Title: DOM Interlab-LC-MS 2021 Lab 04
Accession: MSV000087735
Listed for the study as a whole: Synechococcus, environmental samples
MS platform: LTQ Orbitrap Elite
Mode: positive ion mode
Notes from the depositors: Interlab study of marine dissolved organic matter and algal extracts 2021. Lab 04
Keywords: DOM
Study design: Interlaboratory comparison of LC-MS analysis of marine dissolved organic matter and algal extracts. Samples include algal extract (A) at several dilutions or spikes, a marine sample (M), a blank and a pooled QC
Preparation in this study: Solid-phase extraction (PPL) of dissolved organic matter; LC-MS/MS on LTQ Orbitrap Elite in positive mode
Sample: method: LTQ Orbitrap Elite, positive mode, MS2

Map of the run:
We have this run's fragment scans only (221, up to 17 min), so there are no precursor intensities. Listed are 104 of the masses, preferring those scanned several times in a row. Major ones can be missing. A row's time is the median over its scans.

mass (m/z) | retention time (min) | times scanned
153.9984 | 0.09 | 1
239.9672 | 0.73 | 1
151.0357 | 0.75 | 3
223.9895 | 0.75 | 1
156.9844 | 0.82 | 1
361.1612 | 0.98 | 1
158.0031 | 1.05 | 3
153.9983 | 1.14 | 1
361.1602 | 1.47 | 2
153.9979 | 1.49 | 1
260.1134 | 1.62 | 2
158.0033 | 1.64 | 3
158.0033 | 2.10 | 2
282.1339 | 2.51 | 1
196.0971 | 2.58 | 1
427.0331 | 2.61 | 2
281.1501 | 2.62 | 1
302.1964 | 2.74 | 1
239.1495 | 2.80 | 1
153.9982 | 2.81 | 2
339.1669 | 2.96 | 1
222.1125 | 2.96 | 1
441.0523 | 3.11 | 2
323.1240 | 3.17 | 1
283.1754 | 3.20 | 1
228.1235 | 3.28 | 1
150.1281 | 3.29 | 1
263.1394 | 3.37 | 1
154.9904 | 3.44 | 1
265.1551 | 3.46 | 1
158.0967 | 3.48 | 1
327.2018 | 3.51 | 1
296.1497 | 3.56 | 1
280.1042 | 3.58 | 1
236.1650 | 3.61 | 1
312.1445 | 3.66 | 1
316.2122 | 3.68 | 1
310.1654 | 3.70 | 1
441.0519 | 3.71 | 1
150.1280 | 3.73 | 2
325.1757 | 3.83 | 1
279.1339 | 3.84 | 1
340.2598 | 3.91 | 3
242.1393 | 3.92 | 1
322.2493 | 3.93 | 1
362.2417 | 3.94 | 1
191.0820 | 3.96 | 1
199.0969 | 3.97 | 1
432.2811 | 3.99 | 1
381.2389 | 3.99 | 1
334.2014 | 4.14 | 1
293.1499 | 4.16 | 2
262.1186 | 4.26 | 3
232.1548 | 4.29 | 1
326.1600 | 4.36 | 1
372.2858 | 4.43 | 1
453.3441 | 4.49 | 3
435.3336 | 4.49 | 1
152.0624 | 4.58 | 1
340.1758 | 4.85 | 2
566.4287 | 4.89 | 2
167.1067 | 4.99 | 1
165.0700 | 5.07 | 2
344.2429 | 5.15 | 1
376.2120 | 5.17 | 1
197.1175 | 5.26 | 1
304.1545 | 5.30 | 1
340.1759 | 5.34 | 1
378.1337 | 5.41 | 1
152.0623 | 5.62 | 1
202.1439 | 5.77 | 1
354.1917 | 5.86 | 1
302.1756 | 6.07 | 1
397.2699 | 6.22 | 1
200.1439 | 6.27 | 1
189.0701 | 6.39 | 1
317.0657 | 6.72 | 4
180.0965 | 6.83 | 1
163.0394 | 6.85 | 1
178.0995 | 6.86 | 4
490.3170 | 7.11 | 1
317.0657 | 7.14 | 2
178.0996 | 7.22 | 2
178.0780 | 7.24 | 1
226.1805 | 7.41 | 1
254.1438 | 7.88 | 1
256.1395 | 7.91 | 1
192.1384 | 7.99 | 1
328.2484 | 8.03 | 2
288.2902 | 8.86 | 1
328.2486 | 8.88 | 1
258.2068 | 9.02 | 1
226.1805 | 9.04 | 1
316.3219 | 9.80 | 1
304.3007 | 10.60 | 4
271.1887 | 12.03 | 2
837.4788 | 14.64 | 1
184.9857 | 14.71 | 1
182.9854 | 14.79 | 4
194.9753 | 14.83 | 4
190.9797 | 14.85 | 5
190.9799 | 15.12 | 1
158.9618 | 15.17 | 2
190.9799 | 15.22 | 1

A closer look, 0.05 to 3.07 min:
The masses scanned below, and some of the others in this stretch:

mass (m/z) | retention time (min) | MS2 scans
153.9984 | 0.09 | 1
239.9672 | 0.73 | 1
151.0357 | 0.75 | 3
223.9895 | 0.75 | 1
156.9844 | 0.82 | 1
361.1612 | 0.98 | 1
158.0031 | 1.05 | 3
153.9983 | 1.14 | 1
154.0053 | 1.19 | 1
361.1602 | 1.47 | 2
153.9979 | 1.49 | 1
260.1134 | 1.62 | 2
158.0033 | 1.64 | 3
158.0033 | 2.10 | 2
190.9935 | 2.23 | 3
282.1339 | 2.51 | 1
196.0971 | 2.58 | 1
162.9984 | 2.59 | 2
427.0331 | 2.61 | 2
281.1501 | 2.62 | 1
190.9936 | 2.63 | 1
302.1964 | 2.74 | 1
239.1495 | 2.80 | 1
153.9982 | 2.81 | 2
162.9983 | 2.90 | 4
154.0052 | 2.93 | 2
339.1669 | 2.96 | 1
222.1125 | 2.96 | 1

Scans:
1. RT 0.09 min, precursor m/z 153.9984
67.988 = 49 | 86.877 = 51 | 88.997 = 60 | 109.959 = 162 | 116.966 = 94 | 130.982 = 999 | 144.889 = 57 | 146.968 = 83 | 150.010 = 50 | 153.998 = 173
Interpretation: Reads as inorganic or metal-containing ion. (p = 0.80)

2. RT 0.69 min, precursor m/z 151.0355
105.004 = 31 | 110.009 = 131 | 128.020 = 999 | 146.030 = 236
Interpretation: Probably not a sample metabolite as such: magnesium adduct ion, MgC5H7N2O2+. (p = 0.56)

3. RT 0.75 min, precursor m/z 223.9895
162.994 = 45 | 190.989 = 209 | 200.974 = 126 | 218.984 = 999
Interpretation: Reads as metal adduct ion. (p = 0.58)

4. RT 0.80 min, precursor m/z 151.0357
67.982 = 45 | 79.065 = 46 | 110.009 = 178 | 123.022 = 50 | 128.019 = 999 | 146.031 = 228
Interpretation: Probably not a sample metabolite as such: magnesium adduct ion, MgC5H7N2O2+. (p = 0.56)

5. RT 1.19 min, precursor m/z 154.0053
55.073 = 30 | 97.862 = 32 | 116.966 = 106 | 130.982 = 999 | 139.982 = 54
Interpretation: Reads as inorganic or metal-containing ion. (p = 0.80)

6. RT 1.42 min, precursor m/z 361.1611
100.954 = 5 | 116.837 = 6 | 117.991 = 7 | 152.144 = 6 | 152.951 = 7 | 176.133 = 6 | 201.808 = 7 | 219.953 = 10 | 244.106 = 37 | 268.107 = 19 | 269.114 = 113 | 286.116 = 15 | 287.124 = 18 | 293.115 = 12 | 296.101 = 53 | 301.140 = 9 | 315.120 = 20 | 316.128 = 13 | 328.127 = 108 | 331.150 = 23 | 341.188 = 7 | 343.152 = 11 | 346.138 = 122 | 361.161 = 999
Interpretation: Ion C15H25N2O8+, likely [M+H]+ of C15H24N2O8; structure open. (p = 0.94) Likely class: Carboxylic acids and derivatives.

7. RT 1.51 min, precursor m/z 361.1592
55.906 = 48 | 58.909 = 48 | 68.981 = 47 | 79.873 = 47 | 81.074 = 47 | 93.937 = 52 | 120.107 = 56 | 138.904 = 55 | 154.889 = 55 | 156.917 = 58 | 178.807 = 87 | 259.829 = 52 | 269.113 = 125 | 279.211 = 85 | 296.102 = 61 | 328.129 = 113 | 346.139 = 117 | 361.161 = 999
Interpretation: Ion formula probably C15H25N2O8+. A better scan would help confirm this.

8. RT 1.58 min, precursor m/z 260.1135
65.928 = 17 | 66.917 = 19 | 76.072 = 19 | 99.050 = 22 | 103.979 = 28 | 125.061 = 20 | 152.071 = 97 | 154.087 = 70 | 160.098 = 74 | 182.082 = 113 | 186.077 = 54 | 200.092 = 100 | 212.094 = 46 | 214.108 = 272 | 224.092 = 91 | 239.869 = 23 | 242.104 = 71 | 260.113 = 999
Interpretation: Ion C11H18NO6+, likely [M+H]+ of C11H17NO6; structure open. (p = 0.91) Likely class: Carboxylic acids and derivatives.

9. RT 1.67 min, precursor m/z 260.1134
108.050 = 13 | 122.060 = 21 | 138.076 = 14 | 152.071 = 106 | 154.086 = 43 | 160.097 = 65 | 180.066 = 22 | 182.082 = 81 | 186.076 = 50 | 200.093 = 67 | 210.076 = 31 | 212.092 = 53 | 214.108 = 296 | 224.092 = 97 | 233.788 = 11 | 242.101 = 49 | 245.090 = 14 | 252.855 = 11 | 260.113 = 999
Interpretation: Ion C11H18NO6+, likely [M+H]+ of C11H17NO6; structure open. (p = 0.93) Likely class: Carboxylic acids and derivatives.

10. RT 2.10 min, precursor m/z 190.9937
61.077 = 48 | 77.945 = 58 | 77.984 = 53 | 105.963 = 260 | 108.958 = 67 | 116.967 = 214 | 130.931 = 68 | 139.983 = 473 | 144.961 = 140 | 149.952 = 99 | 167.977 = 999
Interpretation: Reads as inorganic or metal-containing ion. (p = 0.80)

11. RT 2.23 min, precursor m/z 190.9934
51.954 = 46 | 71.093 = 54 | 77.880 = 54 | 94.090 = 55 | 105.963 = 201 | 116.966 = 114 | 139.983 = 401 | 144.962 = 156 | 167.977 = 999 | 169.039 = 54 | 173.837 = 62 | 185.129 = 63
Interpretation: Reads as inorganic or metal-containing ion. (p = 0.80)

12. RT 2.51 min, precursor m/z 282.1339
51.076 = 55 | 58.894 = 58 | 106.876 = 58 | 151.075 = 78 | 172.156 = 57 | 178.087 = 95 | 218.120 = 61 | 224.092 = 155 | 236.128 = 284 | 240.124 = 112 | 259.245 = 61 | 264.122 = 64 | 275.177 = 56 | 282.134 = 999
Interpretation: Ion formula C14H20NO5+; adduct and structure open. (p = 0.96)

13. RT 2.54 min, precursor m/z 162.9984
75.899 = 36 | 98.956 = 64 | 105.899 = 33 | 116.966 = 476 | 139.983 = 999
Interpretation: Reads as inorganic or metal-containing ion. (p = 0.65)

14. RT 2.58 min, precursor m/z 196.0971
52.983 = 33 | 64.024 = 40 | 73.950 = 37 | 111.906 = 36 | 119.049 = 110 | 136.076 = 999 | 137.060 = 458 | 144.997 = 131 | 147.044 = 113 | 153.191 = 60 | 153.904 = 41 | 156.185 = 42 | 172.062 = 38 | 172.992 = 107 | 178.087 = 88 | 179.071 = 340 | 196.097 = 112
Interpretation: Tyrosine methyl ester, C10H13NO3, [M+H]+, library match (level 2). SMILES COC(=O)C(N)Cc1ccc(O)cc1. Belongs to Organic acids and derivatives / Carboxylic acids and derivatives.

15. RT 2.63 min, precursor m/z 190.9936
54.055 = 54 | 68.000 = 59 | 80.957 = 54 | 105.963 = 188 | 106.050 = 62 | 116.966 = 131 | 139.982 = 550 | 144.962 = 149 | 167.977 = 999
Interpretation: Reads as inorganic or metal-containing ion. (p = 0.80)

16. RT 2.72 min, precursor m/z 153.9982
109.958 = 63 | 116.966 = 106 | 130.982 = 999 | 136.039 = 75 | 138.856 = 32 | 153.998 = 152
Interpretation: Reads as inorganic or metal-containing ion. (p = 0.80)

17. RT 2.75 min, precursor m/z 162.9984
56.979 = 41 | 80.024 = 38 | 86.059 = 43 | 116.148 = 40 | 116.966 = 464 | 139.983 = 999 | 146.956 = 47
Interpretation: Reads as inorganic or metal-containing ion. A better scan would help confirm this. (p = 0.78)

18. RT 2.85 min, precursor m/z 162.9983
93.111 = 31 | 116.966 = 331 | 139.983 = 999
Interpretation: Reads as inorganic or metal-containing ion. (p = 0.65)

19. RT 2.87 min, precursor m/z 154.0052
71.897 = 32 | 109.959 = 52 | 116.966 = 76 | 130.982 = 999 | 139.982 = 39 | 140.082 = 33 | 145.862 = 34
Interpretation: Reads as inorganic or metal-containing ion. (p = 0.80)

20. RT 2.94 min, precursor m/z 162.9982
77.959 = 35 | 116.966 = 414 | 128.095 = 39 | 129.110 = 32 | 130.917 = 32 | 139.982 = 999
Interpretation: Reads as inorganic or metal-containing ion. (p = 0.65)

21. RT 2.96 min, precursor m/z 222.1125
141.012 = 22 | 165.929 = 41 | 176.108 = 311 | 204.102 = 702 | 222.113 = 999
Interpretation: Ion C12H16NO3+, likely [M+H]+ of C12H15NO3; structure open. (p = 0.81)

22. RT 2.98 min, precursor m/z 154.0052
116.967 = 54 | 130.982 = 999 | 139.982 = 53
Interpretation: Reads as inorganic or metal-containing ion. (p = 0.80)

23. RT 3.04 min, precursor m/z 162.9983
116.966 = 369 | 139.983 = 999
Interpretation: Reads as inorganic or metal-containing ion. (p = 0.80)

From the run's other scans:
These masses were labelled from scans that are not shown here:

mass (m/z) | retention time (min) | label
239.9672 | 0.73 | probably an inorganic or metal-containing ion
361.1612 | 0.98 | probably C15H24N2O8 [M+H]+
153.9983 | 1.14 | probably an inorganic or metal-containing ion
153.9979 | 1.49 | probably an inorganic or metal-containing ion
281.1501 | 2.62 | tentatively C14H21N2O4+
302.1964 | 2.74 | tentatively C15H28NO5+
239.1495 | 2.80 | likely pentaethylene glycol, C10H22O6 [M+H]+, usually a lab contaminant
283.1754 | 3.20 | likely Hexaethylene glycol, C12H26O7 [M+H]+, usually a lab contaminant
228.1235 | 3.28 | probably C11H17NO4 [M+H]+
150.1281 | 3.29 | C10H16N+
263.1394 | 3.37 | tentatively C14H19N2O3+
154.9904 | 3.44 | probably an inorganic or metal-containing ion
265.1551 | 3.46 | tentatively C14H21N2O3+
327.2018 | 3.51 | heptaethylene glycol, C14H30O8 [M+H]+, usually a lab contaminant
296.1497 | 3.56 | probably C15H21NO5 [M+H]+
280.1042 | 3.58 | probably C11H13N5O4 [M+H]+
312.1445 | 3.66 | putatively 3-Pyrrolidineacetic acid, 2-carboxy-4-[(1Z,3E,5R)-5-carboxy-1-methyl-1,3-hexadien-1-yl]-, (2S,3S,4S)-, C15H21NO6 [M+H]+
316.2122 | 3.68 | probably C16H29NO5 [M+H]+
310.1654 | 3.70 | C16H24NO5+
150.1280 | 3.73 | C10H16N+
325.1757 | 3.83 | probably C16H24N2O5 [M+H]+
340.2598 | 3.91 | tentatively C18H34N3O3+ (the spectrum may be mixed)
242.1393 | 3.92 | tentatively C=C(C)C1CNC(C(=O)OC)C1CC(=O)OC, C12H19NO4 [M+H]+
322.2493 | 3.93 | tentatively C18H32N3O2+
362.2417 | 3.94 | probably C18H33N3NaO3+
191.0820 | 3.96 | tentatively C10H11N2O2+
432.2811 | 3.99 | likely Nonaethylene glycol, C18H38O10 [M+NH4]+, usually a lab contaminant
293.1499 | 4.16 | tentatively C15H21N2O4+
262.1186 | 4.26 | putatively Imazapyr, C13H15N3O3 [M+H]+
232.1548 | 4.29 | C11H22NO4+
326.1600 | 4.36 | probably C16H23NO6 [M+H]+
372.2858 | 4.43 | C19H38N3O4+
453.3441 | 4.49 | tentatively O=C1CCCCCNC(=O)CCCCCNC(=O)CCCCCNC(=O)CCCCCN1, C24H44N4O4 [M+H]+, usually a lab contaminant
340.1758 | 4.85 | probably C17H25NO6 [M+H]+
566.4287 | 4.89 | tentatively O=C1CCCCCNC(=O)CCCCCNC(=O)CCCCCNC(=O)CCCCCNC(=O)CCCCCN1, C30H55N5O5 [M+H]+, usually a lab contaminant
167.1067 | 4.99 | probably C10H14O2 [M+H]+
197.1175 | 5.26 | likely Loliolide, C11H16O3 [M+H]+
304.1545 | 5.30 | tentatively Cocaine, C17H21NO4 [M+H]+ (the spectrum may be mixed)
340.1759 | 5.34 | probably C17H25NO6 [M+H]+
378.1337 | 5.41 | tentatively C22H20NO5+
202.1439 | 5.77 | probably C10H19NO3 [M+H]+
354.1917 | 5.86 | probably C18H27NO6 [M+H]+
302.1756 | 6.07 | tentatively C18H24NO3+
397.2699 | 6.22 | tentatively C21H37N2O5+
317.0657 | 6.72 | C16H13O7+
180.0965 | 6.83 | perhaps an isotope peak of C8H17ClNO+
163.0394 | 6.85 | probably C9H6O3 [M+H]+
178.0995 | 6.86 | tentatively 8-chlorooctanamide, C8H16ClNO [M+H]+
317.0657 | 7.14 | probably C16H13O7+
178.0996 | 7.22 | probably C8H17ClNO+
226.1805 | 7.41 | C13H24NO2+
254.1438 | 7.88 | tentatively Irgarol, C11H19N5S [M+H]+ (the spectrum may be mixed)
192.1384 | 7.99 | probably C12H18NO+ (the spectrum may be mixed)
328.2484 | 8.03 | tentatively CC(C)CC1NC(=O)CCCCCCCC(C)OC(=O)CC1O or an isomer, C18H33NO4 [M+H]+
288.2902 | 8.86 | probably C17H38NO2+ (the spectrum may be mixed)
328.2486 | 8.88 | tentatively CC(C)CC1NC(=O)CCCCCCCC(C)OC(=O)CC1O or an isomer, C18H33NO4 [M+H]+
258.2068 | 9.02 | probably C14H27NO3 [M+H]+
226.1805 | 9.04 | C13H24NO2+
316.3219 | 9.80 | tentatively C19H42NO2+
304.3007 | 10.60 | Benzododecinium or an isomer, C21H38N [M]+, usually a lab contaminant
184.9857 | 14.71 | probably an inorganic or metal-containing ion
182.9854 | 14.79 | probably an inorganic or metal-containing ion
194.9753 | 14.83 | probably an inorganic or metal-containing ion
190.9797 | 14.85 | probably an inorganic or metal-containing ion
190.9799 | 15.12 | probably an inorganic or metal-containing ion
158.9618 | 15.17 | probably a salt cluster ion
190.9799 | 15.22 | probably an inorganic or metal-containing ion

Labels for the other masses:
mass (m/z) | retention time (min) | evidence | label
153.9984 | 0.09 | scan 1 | probably an inorganic or metal-containing ion
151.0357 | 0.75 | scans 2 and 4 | probably a magnesium adduct ion
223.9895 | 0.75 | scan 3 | probably a metal adduct ion
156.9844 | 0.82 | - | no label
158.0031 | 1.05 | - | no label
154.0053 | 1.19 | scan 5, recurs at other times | probably an inorganic or metal-containing ion (perhaps background, or a peak's tail)
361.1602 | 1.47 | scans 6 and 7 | probably C15H24N2O8 [M+H]+
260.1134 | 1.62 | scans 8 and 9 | probably C11H17NO6 [M+H]+
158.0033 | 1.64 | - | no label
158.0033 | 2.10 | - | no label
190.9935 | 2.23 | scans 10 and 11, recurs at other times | probably an inorganic or metal-containing ion (perhaps background, or a peak's tail)
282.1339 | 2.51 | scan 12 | C14H20NO5+
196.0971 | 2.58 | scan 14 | putatively Tyrosine methyl ester, C10H13NO3 [M+H]+
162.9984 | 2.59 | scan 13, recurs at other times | probably an inorganic or metal-containing ion (perhaps background, or a peak's tail)
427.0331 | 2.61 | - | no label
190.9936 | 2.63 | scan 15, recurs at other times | probably an inorganic or metal-containing ion (perhaps background, or a peak's tail)
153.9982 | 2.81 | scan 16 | probably an inorganic or metal-containing ion
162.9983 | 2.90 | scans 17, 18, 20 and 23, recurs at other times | probably an inorganic or metal-containing ion (perhaps background, or a peak's tail)
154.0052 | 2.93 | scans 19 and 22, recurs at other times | probably an inorganic or metal-containing ion (perhaps background, or a peak's tail)
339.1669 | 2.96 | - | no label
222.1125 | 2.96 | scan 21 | probably C12H15NO3 [M+H]+
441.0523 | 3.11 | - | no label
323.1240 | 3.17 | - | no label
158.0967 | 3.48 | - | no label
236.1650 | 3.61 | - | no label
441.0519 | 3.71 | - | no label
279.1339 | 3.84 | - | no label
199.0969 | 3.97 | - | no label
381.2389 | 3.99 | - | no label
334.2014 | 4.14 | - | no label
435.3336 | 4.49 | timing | probably [M+H-H2O]+ of the molecule that gives 453.3441 (tentatively O=C1CCCCCNC(=O)CCCCCNC(=O)CCCCCNC(=O)CCCCCN1), usually a lab contaminant
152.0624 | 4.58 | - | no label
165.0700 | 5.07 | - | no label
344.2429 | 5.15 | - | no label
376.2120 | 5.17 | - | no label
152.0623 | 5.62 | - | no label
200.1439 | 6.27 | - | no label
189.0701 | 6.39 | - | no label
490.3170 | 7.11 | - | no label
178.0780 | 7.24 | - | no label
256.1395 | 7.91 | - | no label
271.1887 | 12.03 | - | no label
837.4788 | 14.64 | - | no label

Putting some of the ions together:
- At 4.49 min, 2 masses probably come from one molecule, tentatively O=C1CCCCCNC(=O)CCCCCNC(=O)CCCCCNC(=O)CCCCCN1 (C24H44N4O4), usually a lab contaminant: 453.3441 [M+H]+ and 435.3336 [M+H-H2O]+.